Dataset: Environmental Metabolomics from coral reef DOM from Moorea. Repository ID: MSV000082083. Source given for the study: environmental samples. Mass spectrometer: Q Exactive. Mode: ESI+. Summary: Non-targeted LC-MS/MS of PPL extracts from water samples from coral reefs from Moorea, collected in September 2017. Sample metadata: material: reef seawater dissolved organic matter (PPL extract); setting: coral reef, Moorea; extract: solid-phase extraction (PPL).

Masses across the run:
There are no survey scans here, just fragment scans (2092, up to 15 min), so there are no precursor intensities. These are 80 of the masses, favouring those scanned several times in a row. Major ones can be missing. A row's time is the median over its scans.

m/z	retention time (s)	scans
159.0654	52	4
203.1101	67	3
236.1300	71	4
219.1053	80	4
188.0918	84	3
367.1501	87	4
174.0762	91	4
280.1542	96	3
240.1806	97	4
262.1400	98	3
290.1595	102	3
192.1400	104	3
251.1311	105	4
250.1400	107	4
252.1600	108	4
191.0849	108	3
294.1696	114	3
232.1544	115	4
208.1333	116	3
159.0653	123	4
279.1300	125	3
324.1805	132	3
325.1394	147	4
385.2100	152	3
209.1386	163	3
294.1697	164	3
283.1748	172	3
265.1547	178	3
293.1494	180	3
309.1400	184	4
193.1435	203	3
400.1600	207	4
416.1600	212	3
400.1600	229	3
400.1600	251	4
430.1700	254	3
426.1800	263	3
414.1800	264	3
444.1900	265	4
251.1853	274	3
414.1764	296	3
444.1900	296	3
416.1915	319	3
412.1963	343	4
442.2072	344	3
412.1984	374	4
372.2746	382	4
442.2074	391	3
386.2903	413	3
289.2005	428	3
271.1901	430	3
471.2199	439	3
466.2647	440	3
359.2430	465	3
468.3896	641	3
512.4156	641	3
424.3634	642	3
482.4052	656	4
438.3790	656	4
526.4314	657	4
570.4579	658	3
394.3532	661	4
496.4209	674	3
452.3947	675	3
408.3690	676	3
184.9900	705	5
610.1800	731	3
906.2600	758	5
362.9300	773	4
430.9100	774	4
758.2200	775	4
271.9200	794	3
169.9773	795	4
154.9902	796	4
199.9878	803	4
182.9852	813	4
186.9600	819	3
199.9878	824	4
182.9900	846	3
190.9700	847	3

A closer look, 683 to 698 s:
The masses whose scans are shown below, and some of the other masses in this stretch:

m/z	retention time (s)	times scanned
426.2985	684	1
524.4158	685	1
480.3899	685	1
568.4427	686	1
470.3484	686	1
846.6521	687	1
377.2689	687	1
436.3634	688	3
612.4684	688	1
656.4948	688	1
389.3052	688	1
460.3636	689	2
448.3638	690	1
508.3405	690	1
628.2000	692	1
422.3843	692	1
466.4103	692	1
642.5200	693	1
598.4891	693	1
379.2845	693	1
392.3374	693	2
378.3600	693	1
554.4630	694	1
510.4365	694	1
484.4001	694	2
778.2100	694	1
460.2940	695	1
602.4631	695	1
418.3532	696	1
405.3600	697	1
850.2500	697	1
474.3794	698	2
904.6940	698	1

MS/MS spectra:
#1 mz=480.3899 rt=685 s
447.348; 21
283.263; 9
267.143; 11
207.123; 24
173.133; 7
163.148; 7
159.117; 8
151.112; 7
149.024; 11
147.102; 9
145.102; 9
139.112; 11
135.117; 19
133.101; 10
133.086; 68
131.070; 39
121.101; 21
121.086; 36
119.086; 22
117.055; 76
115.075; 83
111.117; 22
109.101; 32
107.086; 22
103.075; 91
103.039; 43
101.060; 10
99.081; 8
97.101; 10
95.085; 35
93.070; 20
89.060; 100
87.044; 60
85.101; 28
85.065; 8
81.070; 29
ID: Ion C25H54NO7+, likely [M+NH4]+ of C25H50O7; structure open. A better scan would help confirm this. Estimated probability 0.92.
Fragment ions:
- 81.070 = C6H9+
- 85.065 = C5H9O+
- 85.101 = C6H13+
- 87.044 = C4H7O2+
- 93.070 = C7H9+
- 95.085 = C7H11+
- 97.101 = C7H13+
- 99.081 = C6H11O+
- 101.060 = C5H9O2+
- 103.039 = C4H7O3+
- 103.075 = C5H11O2+
- 107.086 = C8H11+
- 109.101 = C8H13+
- 111.117 = C8H15+
- 115.075 = C6H11O2+
- 117.055 = C5H9O3+
- 119.086 = C9H11+
- 121.086 = C5H13O3+
- 121.101 = C9H13+
- 131.070 = C6H11O3+
- 133.101 = C10H13+
- 135.117 = C10H15+
- 139.112 = C9H15O+
- 145.102 = C11H13+
- 147.102 = C7H15O3+
- 151.112 = C10H15O+
- 159.117 = C12H15+
- 163.148 = C12H19+
- 173.133 = C13H17+
- 207.123 = C9H19O5+
- 267.143 = C11H23O7+
Candidates for C25H50O7 [M+NH4]+, with the chance of each:
- 0.20 CCCCCCCCCCCCCCOCCOCCOCCOCCOCC(=O)OC (in silico)
- 0.80 not listed

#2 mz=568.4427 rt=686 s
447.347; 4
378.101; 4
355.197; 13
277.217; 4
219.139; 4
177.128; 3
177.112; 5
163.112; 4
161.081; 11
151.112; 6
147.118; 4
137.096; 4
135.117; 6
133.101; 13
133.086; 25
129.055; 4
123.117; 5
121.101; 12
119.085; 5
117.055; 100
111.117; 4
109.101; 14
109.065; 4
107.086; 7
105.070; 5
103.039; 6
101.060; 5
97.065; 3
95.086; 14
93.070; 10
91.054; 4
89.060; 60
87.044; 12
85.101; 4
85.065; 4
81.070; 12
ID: Ion C29H62NO9+, likely [M+NH4]+ of C29H58O9; structure open. Estimated probability 0.89.
Fragment ions:
- 81.070 = C6H9+
- 87.044 = C4H7O2+
- 89.060 = C4H9O2+
- 91.054 = C7H7+
- 93.070 = C7H9+
- 95.086 = C7H11+
- 101.060 = C5H9O2+
- 103.039 = C4H7O3+
- 105.070 = C8H9+
- 107.086 = C8H11+
- 109.065 = C7H9O+
- 109.101 = C8H13+
- 117.055 = C5H9O3+
- 119.085 = C9H11+
- 121.101 = C9H13+
- 123.117 = C9H15+
- 129.055 = C6H9O3+
- 133.086 = C6H13O3+
- 133.101 = C10H13+
- 135.117 = C10H15+
- 137.096 = C9H13O+
- 151.112 = C10H15O+
- 161.081 = C7H13O4+
- 177.112 = C8H17O4+
- 355.197 = C15H31O9+
Candidates for C29H58O9 [M+NH4]+, with the chance of each:
- 0.21 CCCCCCCCCCCCCCOCCOCCOCCOCCOCCOCCOCC(=O)OC (in silico)
- 0.79 not listed

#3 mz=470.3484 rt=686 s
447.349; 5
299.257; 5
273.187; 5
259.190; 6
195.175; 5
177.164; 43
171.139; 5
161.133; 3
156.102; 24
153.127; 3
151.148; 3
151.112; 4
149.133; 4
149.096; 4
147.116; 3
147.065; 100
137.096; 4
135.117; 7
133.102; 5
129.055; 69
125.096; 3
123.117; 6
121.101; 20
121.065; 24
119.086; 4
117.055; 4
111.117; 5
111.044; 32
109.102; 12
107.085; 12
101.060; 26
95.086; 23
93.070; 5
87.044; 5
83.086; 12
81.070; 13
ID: Ion formula probably C26H48NO6+. Estimated probability 0.58.
Fragment ions:
- 81.070 = C6H9+
- 83.086 = C6H11+
- 87.044 = C4H7O2+
- 93.070 = C7H9+
- 95.086 = C7H11+
- 101.060 = C5H9O2+
- 107.085 = C8H11+
- 109.102 = C8H13+
- 111.044 = C6H7O2+
- 111.117 = C8H15+
- 117.055 = C5H9O3+
- 119.086 = C9H11+
- 121.065 = C8H9O+
- 121.101 = C9H13+
- 123.117 = C9H15+
- 129.055 = C6H9O3+
- 133.102 = C10H13+
- 135.117 = C10H15+
- 137.096 = C9H13O+
- 147.065 = C6H11O4+
- 149.133 = C11H17+
- 151.112 = C10H15O+
- 156.102 = C8H14NO2+
- 171.139 = C10H19O2+
- 177.164 = C13H21+
- 195.175 = C13H23O+
- 259.190 = C14H27O4+

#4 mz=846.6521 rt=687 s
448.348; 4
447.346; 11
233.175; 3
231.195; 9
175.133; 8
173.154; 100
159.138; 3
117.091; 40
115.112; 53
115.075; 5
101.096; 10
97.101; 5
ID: Ion C43H92NO14+, likely [M+NH4]+ of C43H88O14; structure open. Estimated probability 0.84.
Fragment ions:
- 97.101 = C7H13+
- 101.096 = C6H13O+
- 115.075 = C6H11O2+
- 115.112 = C7H15O+
- 117.091 = C6H13O2+
- 173.154 = C10H21O2+
- 175.133 = C9H19O3+
- 231.195 = C13H27O3+
- 447.346 = C28H47O4+
Candidates for C43H88O14 [M+NH4]+, with the chance of each:
- 0.17 CCCCOCC(C)OCC(C)OCC(C)OCC(C)OCC(C)OCC(C)OCC(C)OCC(C)OCC(C)OCC(C)OCC(C)OCC(C)OCC(C)O (in silico)
- 0.09 CCCCOC(C)COC(C)COC(C)COC(C)COC(C)COC(C)COC(C)COC(C)COC(C)COC(C)COC(C)COC(C)COC(C)CO
- 0.74 not listed

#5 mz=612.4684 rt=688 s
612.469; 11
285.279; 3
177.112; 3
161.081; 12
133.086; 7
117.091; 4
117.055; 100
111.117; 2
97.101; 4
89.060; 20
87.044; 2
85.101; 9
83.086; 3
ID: Ion C31H66NO10+, likely [M+NH4]+ of C31H62O10; structure open. Estimated probability 0.99.
Fragment ions:
- 85.101 = C6H13+
- 89.060 = C4H9O2+
- 117.055 = C5H9O3+
- 133.086 = C6H13O3+
- 161.081 = C7H13O4+
- 612.469 = C31H66NO10+ (precursor)
Candidates for C31H62O10 [M+NH4]+, with the chance of each:
- 0.20 CCCCCCCCCCCCCCOCCOCCOCCOCCOCCOCCOCCOCC(=O)OC (in silico)
- 0.80 not listed

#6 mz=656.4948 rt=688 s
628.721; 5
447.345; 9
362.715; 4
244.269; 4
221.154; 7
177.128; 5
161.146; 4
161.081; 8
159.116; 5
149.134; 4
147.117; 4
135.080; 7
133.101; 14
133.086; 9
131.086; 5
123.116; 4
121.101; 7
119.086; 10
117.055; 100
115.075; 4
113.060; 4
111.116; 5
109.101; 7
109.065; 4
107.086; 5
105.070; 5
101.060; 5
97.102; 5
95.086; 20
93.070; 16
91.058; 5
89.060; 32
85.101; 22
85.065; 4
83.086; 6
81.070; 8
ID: Ion C33H70NO11+, likely [M+NH4]+ of C33H66O11; structure open. Estimated probability 0.94.
Fragment ions:
- 81.070 = C6H9+
- 83.086 = C6H11+
- 85.065 = C5H9O+
- 85.101 = C6H13+
- 89.060 = C4H9O2+
- 93.070 = C7H9+
- 95.086 = C7H11+
- 97.102 = C7H13+
- 101.060 = C5H9O2+
- 105.070 = C8H9+
- 107.086 = C8H11+
- 109.101 = C8H13+
- 111.116 = C8H15+
- 113.060 = C6H9O2+
- 115.075 = C6H11O2+
- 117.055 = C5H9O3+
- 119.086 = C9H11+
- 121.101 = C9H13+
- 131.086 = C10H11+
- 133.086 = C6H13O3+
- 133.101 = C10H13+
- 135.080 = C9H11O+
- 147.117 = C11H15+
- 159.116 = C12H15+
- 161.081 = C7H13O4+
- 177.128 = C12H17O+
- 221.154 = C14H21O2+
Candidates for C33H66O11 [M+NH4]+, with the chance of each:
- 0.15 CCCCCCCCCCCCCCOCCOCCOCCOCCOCCOCCOCCOCCOCC(=O)OC (in silico)
- 0.85 not listed

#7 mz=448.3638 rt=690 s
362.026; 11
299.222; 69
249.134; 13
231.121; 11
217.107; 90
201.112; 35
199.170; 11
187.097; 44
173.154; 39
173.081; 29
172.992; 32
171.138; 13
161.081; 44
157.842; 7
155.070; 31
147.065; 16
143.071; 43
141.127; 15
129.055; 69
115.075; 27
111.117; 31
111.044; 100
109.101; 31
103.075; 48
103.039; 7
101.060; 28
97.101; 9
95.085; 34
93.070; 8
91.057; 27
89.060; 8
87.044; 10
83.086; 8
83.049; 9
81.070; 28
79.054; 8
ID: Ion formula probably C24H50NO6+. Estimated probability 0.54.
Fragment ions:
- 79.054 = C6H7+
- 81.070 = C6H9+
- 83.049 = C5H7O+
- 83.086 = C6H11+
- 87.044 = C4H7O2+
- 93.070 = C7H9+
- 95.085 = C7H11+
- 97.101 = C7H13+
- 101.060 = C5H9O2+
- 103.039 = C4H7O3+
- 103.075 = C5H11O2+
- 109.101 = C8H13+
- 111.044 = C6H7O2+
- 111.117 = C8H15+
- 115.075 = C6H11O2+
- 129.055 = C6H9O3+
- 141.127 = C9H17O+
- 143.071 = C7H11O3+
- 147.065 = C6H11O4+
- 155.070 = C8H11O3+
- 161.081 = C7H13O4+
- 171.138 = C10H19O2+
- 173.081 = C8H13O4+
- 173.154 = C10H21O2+
- 187.097 = C9H15O4+
- 199.170 = C12H23O2+
- 201.112 = C10H17O4+
- 217.107 = C10H17O5+
- 249.134 = C11H21O6+

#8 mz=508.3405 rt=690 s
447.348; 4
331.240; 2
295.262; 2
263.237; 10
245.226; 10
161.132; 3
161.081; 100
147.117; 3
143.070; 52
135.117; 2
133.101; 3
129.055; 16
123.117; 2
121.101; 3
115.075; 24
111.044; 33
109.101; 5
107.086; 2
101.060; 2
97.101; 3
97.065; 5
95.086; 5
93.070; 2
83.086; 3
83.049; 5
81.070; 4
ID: Ion formula probably C27H51KNO5+. Another ion of the same compound would help confirm this. Estimated probability 0.68.
Fragment ions:
- 81.070 = C6H9+
- 83.049 = C5H7O+
- 95.086 = C7H11+
- 97.065 = C6H9O+
- 109.101 = C8H13+
- 111.044 = C6H7O2+
- 115.075 = C6H11O2+
- 129.055 = C6H9O3+
- 143.070 = C7H11O3+
- 161.081 = C7H13O4+
- 245.226 = C18H29+
- 263.237 = C18H31O+

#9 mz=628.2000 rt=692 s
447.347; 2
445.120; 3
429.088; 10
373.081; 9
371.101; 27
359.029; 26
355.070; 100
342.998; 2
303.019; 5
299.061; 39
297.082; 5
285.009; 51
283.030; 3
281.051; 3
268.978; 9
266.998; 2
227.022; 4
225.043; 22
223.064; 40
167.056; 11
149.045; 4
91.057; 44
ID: Reads as siloxane background ion. Estimated probability 0.95.

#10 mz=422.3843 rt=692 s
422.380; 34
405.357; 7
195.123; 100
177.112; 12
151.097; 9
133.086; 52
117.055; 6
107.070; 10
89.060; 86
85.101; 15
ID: Tentatively 2-[2-[2-(2-pentadecoxyethoxy)ethoxy]ethoxy]ethanol, CCCCCCCCCCCCCCCOCCOCCOCCOCCO or a related isomer (C23H48O5, [M+NH4]+). Estimated probability 0.51.
Fragment ions:
- 85.101 = C6H13+
- 107.070 = C4H11O3+
- 117.055 = C5H9O3+
- 151.097 = C6H15O4+
- 195.123 = C8H19O5+
- 405.357 = C23H49O5+ (loss of NH3)
- 422.380 = C23H52NO5+ (precursor)

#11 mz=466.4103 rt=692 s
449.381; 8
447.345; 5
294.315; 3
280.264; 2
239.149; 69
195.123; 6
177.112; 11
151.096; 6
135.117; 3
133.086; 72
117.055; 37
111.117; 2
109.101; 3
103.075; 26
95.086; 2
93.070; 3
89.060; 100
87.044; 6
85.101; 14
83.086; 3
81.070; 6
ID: Tentatively CCCCCCCCCCCCCCCOCCOCCOCCOCCOCCO or a related isomer (C25H52O6, [M+NH4]+). Estimated probability 0.50.
Fragment ions:
- 81.070 = C6H9+
- 85.101 = C6H13+
- 87.044 = C4H7O2+
- 103.075 = C5H11O2+
- 117.055 = C5H9O3+
- 151.096 = C6H15O4+
- 195.123 = C8H19O5+
- 239.149 = C10H23O6+

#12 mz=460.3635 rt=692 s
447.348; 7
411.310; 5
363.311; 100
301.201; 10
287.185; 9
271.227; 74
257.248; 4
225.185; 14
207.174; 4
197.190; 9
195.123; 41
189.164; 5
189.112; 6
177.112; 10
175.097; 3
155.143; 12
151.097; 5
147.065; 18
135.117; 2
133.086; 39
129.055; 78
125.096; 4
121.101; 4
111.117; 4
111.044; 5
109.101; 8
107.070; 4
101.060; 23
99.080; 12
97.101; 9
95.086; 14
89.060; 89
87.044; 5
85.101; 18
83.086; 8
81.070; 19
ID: Ion C25H50NO6+, likely [M+NH4]+ of C25H46O6; structure open. Estimated probability 0.95.
Fragment ions:
- 81.070 = C6H9+
- 83.086 = C6H11+
- 85.101 = C6H13+
- 87.044 = C4H7O2+
- 95.086 = C7H11+
- 97.101 = C7H13+
- 99.080 = C6H11O+
- 101.060 = C5H9O2+
- 109.101 = C8H13+
- 111.044 = C6H7O2+
- 111.117 = C8H15+
- 121.101 = C9H13+
- 125.096 = C8H13O+
- 129.055 = C6H9O3+
- 147.065 = C6H11O4+
- 151.097 = C6H15O4+
- 155.143 = C10H19O+
- 189.112 = C9H17O4+
- 189.164 = C14H21+
- 195.123 = C8H19O5+
- 197.190 = C13H25O+
- 207.174 = C14H23O+
- 225.185 = C14H25O2+
- 271.227 = C16H31O3+
- 287.185 = C15H27O5+
- 301.201 = C16H29O5+
- 363.311 = C20H43O5+ (loss of C5H7NO)
- 411.310 = C24H43O5+

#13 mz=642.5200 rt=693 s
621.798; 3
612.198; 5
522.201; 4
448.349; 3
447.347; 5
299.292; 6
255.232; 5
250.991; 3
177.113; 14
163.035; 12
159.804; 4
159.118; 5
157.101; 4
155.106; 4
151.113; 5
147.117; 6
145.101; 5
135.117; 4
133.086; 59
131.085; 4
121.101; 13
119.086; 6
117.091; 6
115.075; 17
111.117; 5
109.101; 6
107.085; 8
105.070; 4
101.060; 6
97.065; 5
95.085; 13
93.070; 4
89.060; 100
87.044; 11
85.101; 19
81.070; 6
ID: Small ions: 147.117 C11H15+, 145.101 C11H13+, 133.086 C6H13O3+, 121.101 C9H13+, 119.086 C9H11+, 117.091 C6H13O2+, 115.075 C6H11O2+, 109.101 C8H13+, 107.085 C8H11+, 101.060 C5H9O2+, 97.065 C6H9O+, 95.085 C7H11+, 89.060 C4H9O2+, 87.044 C4H7O2+, 85.101 C6H13+, 81.070 C6H9+. Formula: undetermined. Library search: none.

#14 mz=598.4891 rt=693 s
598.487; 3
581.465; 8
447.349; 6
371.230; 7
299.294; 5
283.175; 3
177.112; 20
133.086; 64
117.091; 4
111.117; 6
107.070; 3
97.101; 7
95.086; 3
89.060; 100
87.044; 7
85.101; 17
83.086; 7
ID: Tentatively CCCCCCCCCCCCCCCOCCOCCOCCOCCOCCOCCOCCOCCO or a related isomer (C31H64O9, [M+NH4]+). Estimated probability 0.68.
Fragment ions:
- 83.086 = C6H11+
- 85.101 = C6H13+
- 87.044 = C4H7O2+
- 97.101 = C7H13+
- 111.117 = C8H15+
- 117.091 = C6H13O2+
- 299.294 = C19H39O2+
- 598.487 = C31H68NO9+ (precursor)

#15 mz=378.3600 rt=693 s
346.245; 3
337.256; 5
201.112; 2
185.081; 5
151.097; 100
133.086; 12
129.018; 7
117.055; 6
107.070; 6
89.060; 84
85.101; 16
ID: Small ions: 151.097 C6H15O4+, 133.086 C6H13O3+, 129.018 C5H5O4+, 117.055 C5H9O3+, 107.070 C4H11O3+, 89.060 C4H9O2+, 85.101 C6H13+. Formula: undetermined. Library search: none.

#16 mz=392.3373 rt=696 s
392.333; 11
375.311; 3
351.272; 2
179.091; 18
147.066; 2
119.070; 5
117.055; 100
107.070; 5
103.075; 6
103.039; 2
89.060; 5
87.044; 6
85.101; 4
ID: Ion C21H46NO5+, likely [M+NH4]+ of C21H42O5; structure open. Estimated probability 0.87.
Fragment ions:
- 85.101 = C6H13+
- 87.044 = C4H7O2+
- 103.075 = C5H11O2+
- 107.070 = C4H11O3+
- 117.055 = C5H9O3+
- 119.070 = C5H11O3+
- 179.091 = C7H15O5+
- 392.333 = C21H46NO5+ (precursor)
Candidates for C21H42O5 [M+NH4]+, with the chance of each:
- 0.17 CCCCCCCCCCCCCCOCCOCCOCC(=O)OC (in silico)
- 0.83 not listed

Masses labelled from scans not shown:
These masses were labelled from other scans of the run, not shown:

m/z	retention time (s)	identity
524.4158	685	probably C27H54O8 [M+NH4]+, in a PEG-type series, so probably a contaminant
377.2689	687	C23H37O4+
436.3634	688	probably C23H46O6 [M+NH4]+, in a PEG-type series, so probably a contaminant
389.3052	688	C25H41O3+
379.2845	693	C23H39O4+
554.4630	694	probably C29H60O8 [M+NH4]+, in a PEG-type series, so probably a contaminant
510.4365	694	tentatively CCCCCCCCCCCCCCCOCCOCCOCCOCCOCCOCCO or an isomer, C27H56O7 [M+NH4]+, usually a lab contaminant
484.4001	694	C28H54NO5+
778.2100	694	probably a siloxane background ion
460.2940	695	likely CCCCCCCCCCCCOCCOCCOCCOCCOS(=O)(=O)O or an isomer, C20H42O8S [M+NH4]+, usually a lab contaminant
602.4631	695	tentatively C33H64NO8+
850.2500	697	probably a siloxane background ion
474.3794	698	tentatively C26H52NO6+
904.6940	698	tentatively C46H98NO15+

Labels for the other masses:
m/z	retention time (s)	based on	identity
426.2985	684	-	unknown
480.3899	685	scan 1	probably C25H50O7 [M+NH4]+, in a PEG-type series, so probably a contaminant
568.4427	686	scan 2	probably C29H58O9 [M+NH4]+, in a PEG-type series, so probably a contaminant
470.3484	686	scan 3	tentatively C26H48NO6+
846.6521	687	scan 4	probably C43H88O14 [M+NH4]+
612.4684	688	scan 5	probably C31H62O10 [M+NH4]+, in a PEG-type series, so probably a contaminant
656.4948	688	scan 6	probably C33H66O11 [M+NH4]+, in a PEG-type series, so probably a contaminant
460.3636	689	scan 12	probably C25H46O6 [M+NH4]+
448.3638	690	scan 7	tentatively C24H50NO6+
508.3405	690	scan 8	tentatively C27H51KNO5+
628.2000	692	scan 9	probably a siloxane background ion
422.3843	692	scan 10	tentatively 2-[2-[2-(2-pentadecoxyethoxy)ethoxy]ethoxy]ethanol or an isomer, C23H48O5 [M+NH4]+, usually a lab contaminant
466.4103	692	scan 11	tentatively CCCCCCCCCCCCCCCOCCOCCOCCOCCOCCO or an isomer, C25H52O6 [M+NH4]+, usually a lab contaminant
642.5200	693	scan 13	unknown
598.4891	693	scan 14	tentatively CCCCCCCCCCCCCCCOCCOCCOCCOCCOCCOCCOCCOCCO or an isomer, C31H64O9 [M+NH4]+, usually a lab contaminant
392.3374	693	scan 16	probably C21H42O5 [M+NH4]+, in a PEG-type series, so probably a contaminant
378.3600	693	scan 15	unknown
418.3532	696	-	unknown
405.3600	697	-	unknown